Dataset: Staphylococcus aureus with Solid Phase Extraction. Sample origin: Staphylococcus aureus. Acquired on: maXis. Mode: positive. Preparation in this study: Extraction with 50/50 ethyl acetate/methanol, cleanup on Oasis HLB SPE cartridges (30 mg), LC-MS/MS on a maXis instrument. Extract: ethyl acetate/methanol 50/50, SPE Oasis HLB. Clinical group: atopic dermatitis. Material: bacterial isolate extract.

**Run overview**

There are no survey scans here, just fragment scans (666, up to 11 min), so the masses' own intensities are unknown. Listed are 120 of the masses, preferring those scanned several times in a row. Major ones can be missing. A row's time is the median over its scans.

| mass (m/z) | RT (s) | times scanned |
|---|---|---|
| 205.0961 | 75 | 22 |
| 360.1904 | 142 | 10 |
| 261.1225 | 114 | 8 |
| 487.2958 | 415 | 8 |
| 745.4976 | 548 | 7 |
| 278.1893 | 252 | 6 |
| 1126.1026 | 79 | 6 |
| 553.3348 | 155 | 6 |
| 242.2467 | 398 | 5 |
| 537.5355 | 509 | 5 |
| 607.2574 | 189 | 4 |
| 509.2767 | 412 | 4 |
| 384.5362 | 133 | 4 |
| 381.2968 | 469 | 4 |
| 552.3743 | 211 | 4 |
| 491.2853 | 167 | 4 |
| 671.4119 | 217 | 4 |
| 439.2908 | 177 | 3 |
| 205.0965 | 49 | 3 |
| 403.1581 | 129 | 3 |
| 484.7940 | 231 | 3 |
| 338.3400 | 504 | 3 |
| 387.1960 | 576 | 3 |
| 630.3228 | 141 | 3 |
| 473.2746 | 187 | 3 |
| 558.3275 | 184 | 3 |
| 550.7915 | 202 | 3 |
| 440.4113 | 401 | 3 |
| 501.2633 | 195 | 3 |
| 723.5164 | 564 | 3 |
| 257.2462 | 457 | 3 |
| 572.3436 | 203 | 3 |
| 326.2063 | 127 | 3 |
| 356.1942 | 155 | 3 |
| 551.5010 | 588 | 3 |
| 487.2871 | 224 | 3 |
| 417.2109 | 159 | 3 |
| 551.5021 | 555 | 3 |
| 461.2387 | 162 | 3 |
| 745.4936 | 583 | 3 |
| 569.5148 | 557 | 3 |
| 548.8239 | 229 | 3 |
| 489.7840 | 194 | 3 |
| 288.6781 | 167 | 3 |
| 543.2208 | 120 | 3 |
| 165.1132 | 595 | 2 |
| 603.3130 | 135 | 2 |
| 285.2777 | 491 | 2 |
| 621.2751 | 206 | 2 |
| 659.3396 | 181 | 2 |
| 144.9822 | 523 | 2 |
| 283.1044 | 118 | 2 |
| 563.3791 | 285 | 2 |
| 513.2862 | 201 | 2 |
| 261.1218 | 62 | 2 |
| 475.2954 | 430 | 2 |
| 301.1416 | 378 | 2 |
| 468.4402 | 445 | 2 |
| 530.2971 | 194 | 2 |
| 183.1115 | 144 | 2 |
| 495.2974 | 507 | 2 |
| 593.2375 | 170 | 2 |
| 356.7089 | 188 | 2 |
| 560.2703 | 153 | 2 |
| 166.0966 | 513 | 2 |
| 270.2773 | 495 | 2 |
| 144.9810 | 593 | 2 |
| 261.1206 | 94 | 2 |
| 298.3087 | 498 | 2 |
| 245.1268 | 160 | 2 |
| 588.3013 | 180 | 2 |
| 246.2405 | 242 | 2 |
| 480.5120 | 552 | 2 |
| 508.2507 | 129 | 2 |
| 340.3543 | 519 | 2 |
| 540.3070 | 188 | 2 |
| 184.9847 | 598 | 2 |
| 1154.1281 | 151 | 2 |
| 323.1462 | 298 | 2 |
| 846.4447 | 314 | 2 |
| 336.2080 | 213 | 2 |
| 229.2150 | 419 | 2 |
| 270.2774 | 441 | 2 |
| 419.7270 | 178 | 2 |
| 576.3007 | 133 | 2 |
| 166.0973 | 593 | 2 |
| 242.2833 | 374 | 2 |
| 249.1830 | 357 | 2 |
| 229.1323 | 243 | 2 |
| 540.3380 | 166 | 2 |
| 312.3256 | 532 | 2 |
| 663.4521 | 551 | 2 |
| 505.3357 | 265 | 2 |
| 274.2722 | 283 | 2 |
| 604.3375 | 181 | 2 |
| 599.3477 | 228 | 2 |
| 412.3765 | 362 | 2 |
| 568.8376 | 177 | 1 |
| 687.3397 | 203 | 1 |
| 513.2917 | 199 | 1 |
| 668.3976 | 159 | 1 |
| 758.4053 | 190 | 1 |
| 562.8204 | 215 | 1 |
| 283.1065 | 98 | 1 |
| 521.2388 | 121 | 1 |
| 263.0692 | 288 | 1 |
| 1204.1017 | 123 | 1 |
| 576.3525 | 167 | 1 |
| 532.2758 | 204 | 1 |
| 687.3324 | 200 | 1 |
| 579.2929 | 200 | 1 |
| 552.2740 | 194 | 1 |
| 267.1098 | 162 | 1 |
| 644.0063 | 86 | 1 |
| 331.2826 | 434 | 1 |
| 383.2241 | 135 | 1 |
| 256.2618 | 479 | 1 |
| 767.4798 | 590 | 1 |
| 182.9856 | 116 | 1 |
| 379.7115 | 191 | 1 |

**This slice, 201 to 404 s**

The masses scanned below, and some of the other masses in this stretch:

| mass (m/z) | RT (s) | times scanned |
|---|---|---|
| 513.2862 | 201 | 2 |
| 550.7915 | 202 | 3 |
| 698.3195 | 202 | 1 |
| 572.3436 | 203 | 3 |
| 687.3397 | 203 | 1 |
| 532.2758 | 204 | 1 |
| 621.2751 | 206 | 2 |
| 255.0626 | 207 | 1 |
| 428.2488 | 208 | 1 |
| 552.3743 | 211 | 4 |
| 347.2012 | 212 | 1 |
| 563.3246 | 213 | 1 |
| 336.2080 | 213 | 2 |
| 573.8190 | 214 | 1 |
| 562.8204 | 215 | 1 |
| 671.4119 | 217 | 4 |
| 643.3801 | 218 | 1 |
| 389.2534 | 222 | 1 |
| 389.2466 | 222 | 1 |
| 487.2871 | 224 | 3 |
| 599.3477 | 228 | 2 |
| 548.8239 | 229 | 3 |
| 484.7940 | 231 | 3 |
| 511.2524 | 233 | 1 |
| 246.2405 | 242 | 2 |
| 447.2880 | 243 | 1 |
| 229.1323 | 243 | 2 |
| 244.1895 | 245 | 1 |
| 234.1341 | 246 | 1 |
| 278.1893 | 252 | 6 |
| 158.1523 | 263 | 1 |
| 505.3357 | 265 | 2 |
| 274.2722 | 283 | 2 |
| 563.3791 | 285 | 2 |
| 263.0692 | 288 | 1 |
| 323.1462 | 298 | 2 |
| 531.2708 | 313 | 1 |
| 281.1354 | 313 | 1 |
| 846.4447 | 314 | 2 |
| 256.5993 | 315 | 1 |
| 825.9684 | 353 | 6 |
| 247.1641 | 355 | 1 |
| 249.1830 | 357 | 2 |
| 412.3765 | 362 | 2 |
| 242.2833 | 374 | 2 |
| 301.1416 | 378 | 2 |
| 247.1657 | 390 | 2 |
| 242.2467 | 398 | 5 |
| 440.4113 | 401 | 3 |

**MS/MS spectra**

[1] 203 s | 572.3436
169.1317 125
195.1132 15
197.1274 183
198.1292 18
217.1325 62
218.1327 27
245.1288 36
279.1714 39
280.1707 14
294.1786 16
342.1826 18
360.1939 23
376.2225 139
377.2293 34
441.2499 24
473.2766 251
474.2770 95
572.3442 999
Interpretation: Tentatively CC(C)CC(NC(=O)C(Cc1ccccc1)NC(=O)C1CCCN1C(=O)C1CCCN1C(=O)C(N)C(C)C)C(=O)O or a related isomer (C30H45N5O6, [M+H]+). Likely class: Polypeptides.
Peaks:
- 195.1132 C10H15N2O2+
- 197.1274 C10H17N2O2+
- 217.1325 C13H17N2O+
- 280.1707 C19H22NO+
- 342.1826 C19H24N3O3+
- 360.1939 C19H26N3O4+
- 473.2766 C25H37N4O5+ loss of C5H9NO
- 572.3442 C30H46N5O6+ precursor
Candidates for C30H45N5O6 [M+H]+, with the chance of each:
- CC(C)CC(NC(=O)C(Cc1ccccc1)NC(=O)C1CCCN1C(=O)C1CCCN1C(=O)C(N)C(C)C)C(=O)O: 30%
- CCC(C)C(NC(=O)C(Cc1ccccc1)NC(=O)C1CCCN1C(=O)C1CCCN1C(=O)C(N)C(C)C)C(=O)O (in silico): 3%
- not listed: 67%

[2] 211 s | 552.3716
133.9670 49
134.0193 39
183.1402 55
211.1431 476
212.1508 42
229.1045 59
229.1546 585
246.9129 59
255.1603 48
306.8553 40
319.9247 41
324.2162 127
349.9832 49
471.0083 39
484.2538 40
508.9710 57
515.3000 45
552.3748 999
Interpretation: Likely formula C28H49N5O6 ([M+H]+, ion C28H50N5O6+). Likely class: Carboxylic acids and derivatives. A better scan would help confirm this.
Peaks:
- 211.1431 C11H19N2O2+
- 212.1508 C9H18N5O+
- 229.1546 C11H21N2O3+
- 324.2162 C18H30NO4+
- 552.3748 C28H50N5O6+ precursor
Candidates for C28H49N5O6 [M+H]+, with the chance of each:
- CCC(C)C(N)C(=O)N1CCCC1C(=O)NC(C(=O)N1CCCC1C(=O)NC(C(=O)O)C(C)CC)C(C)CC (in silico): 13%
- CC(C)CC(N)C(=O)N1CCCC1C(=O)NC(CC(C)C)C(=O)N1CCCC1C(=O)NC(CC(C)C)C(=O)O: 4%
- not listed: 83%

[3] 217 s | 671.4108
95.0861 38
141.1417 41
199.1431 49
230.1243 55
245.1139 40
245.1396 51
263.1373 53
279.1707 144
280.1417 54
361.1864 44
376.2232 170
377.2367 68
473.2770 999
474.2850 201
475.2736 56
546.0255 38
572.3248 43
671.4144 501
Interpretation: Tentatively CC(C)CC(NC(=O)C(Cc1ccccc1)NC(=O)C1CCCN1C(=O)C1CCCN1C(=O)C(NC(=O)C(N)C(C)C)C(C)C)C(=O)O or a related isomer (C35H54N6O7, [M+H]+). Likely class: Polypeptides. A better scan would help confirm this.
Peaks:
- 199.1431 C10H19N2O2+
- 230.1243 C8H16N5O3+
- 263.1373 C14H19N2O3+
- 377.2367 C16H33N4O6+
- 473.2770 C25H37N4O5+ loss of C10H18N2O2
- 475.2736 C26H39N2O6+ loss of C9H16N4O
- 671.4144 C35H55N6O7+ precursor

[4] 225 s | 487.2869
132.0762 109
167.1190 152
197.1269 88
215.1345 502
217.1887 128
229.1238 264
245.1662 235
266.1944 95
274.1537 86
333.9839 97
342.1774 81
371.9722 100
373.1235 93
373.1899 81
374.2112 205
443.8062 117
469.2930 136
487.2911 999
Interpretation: Likely formula C26H38N4O5 ([M+H]+, ion C26H39N4O5+). A better scan would help confirm this.
Peaks:
- 132.0762 C4H10N3O2+
- 167.1190 C9H15N2O+
- 197.1269 C10H17N2O2+
- 217.1887 C11H25N2O2+
- 229.1238 C15H17O2+
- 245.1662 C15H21N2O+
- 266.1944 C12H28NO5+
- 274.1537 C15H20N3O2+
- 342.1774 C19H24N3O3+ loss of C7H15NO2
- 373.1899 C24H25N2O2+
- 374.2112 C25H28NO2+
- 487.2911 C26H39N4O5+ precursor

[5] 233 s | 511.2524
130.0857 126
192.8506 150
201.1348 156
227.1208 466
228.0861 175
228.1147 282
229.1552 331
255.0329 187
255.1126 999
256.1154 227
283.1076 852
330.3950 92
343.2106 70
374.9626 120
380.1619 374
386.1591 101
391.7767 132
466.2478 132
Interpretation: Tentative composition C27H35N4O6+.
Peaks:
- 130.0857 C6H12NO2+
- 201.1348 C8H17N4O2+
- 227.1208 C7H19N2O6+
- 228.0861 C10H14NO5+
- 255.0329 C8H7N4O6+
- 255.1126 C15H15N2O2+
- 283.1076 C16H15N2O3+
- 386.1591 C21H24NO6+ loss of C6H11N3

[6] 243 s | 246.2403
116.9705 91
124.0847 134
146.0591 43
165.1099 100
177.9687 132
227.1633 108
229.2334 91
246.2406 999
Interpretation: Tentative composition C14H32NO2+. A better scan would help confirm this.

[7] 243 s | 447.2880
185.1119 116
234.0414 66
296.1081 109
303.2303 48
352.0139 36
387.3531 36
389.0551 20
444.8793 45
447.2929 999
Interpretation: Tentative composition C21H44NaO8+. This ion alone may not settle the call.

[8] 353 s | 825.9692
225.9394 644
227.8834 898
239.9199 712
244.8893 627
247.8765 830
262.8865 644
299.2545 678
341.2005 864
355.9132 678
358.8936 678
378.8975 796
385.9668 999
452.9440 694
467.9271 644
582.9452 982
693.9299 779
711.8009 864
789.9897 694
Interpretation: Neutral losses: HCl to 789.9897, C5H8O4 to 693.9299.

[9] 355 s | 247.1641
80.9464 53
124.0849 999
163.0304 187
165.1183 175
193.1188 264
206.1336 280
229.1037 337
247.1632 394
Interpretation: Tentative composition C12H19N6+. A better scan would help confirm this.
Peaks:
- 124.0849 C6H10N3+ loss of C6H9N3
- 193.1188 C8H13N6+ loss of C4H6
- 247.1632 C12H19N6+ precursor

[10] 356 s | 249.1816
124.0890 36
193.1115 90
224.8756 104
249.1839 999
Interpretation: Tentative composition C16H25O2+. A better scan would help confirm this.

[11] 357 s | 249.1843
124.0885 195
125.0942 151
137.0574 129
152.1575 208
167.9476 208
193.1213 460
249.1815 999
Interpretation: Tentative composition C16H25O2+. A better scan would help confirm this.
Peaks:
- 125.0942 C8H13O+ loss of C8H12O
- 137.0574 C8H9O2+ loss of C8H16
- 193.1213 C12H17O2+ loss of C4H8
- 249.1815 C16H25O2+ precursor

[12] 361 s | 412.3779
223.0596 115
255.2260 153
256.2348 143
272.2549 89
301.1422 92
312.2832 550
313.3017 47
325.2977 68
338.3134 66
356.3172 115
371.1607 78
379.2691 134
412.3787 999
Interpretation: Likely formula C25H49NO3 ([M+H]+, ion C25H50NO3+). Likely class: Fatty Acyls. A better scan would help confirm this.
Peaks:
- 272.2549 C16H34NO2+ loss of C9H16O
- 356.3172 C21H42NO3+ loss of C4H8
- 412.3787 C25H50NO3+ precursor
Candidates for C25H49NO3 [M+H]+, with the chance of each:
- CCCCCCCCCCCCCC(=O)OCCN1C(C)(C)CC(O)CC1(C)C (in silico): 18%
- not listed: 82%

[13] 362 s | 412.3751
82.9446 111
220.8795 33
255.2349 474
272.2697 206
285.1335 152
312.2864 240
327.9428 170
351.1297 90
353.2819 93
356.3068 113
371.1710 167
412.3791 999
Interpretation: Ion formula C25H50NO3+; adduct and structure open. A better scan would help confirm this.

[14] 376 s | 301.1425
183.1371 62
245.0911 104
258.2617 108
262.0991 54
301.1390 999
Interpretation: Tentative composition C16H22NaO4+. A better scan would help confirm this.

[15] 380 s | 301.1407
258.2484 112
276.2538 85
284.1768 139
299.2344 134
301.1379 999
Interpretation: Tentative composition C16H22NaO4+. A better scan would help confirm this.

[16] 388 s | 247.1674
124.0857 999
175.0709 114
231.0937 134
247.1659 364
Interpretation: Tentative composition C12H19N6+. A better scan would help confirm this.
Peaks:
- 124.0857 C6H10N3+ loss of C6H9N3
- 175.0709 C7H7N6+ loss of C5H12
- 247.1659 C12H19N6+ precursor

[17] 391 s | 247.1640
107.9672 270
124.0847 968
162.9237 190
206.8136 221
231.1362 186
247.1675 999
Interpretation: Tentative composition C12H19N6+. A better scan would help confirm this.
Peaks:
- 124.0847 C6H10N3+ loss of C6H9N3
- 231.1362 C11H15N6+ loss of CH4
- 247.1675 C12H19N6+ precursor

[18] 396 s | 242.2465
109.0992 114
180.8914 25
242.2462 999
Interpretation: Ion formula C15H32NO+; adduct and structure open. A better scan would help confirm this.
Peaks:
- 109.0992 C8H13+
- 242.2462 C15H32NO+ precursor

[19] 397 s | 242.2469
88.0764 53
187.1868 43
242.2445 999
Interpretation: Likely formula C15H31NO ([M+H]+, ion C15H32NO+). A better scan would help confirm this.
Peaks:
- 88.0764 C4H10NO+ loss of C11H22
- 242.2445 C15H32NO+ precursor
Candidates for C15H31NO [M+H]+, with the chance of each:
- N-tridecylacetamide, CCCCCCCCCCCCCNC(C)=O: 22%
- N-butyl-8-methyldecanamide, CCCCNC(=O)CCCCCCC(C)CC: 10%
- N-(9-methyldecyl)butanamide, CCCC(=O)NCCCCCCCCC(C)C: 6%
- not listed: 62%

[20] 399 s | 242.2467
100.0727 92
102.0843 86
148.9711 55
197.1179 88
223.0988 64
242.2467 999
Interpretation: Tentative composition C15H32NO+. A better scan would help confirm this.

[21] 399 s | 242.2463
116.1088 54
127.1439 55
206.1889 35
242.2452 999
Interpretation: Tentative composition C15H32NO+. A better scan would help confirm this.

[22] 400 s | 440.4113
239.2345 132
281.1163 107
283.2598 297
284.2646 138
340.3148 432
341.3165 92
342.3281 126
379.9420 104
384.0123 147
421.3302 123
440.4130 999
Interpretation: Tentative composition C27H54NO3+. A better scan would help confirm this.
Peaks:
- 239.2345 C16H31O+
- 283.2598 C18H35O2+ loss of C9H19NO
- 440.4130 C27H54NO3+ precursor

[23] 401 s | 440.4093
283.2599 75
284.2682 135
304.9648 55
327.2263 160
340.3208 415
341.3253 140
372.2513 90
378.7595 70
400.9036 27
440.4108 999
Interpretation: Likely formula C27H53NO3 ([M+H]+, ion C27H54NO3+). A better scan would help confirm this.
Peaks:
- 283.2599 C18H35O2+ loss of C9H19NO
- 340.3208 C21H42NO2+ loss of C6H12O
- 440.4108 C27H54NO3+ precursor
Candidates for C27H53NO3 [M+H]+, with the chance of each:
- CCCCCCCCCCCCCCCC(=O)OCCN1C(C)(C)CC(O)CC1(C)C (in silico): 18%
- not listed: 82%

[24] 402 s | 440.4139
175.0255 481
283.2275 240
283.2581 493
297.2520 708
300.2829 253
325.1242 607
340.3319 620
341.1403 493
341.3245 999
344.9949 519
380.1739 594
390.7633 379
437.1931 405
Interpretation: Tentative composition C27H54NO3+. A better scan would help confirm this.

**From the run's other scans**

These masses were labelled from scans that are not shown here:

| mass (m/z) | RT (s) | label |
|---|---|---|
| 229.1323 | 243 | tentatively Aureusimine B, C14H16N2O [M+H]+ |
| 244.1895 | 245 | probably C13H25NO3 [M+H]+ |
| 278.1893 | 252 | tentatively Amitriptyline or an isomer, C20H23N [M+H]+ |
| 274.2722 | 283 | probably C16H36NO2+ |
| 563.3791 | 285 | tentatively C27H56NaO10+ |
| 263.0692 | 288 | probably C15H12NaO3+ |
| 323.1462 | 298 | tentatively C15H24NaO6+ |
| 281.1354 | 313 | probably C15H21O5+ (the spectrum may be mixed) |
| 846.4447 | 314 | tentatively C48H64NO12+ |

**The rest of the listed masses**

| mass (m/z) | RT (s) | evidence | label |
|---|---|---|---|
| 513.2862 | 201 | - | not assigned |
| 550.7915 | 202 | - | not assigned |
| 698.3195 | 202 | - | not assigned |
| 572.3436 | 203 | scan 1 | tentatively CC(C)CC(NC(=O)C(Cc1ccccc1)NC(=O)C1CCCN1C(=O)C1CCCN1C(=O)C(N)C(C)C)C(=O)O or an isomer, C30H45N5O6 [M+H]+ |
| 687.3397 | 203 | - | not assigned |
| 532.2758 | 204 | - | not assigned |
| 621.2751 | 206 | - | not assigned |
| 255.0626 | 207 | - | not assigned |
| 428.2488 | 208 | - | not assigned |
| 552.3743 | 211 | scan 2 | probably C28H49N5O6 [M+H]+ |
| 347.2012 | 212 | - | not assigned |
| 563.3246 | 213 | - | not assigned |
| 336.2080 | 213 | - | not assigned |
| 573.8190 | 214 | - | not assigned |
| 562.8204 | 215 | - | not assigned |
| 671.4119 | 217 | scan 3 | tentatively CC(C)CC(NC(=O)C(Cc1ccccc1)NC(=O)C1CCCN1C(=O)C1CCCN1C(=O)C(NC(=O)C(N)C(C)C)C(C)C)C(=O)O or an isomer, C35H54N6O7 [M+H]+ |
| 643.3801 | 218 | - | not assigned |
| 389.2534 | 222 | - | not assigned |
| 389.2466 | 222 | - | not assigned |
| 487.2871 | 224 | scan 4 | probably C26H38N4O5 [M+H]+ |
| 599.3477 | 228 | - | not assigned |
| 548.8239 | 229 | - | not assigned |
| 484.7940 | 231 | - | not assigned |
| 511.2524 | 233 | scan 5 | tentatively C27H35N4O6+ |
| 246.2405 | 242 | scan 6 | tentatively C14H32NO2+ |
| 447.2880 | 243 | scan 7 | tentatively C21H44NaO8+ |
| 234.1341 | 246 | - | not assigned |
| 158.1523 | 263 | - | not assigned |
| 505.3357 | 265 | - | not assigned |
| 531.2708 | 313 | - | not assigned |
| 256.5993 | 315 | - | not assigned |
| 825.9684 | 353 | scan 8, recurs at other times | not assigned (perhaps background, or a peak's tail) |
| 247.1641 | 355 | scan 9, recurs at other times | tentatively C12H19N6+ (perhaps background, or a peak's tail) |
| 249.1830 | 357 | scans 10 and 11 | tentatively C16H25O2+ |
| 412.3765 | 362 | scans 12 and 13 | probably C25H49NO3 [M+H]+ |
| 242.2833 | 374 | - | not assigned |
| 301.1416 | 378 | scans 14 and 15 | tentatively C16H22NaO4+ |
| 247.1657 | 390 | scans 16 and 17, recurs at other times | tentatively C12H19N6+ (perhaps background, or a peak's tail) |
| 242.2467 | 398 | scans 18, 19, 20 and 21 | probably C15H31NO [M+H]+ |
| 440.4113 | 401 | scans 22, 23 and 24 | probably C27H53NO3 [M+H]+ |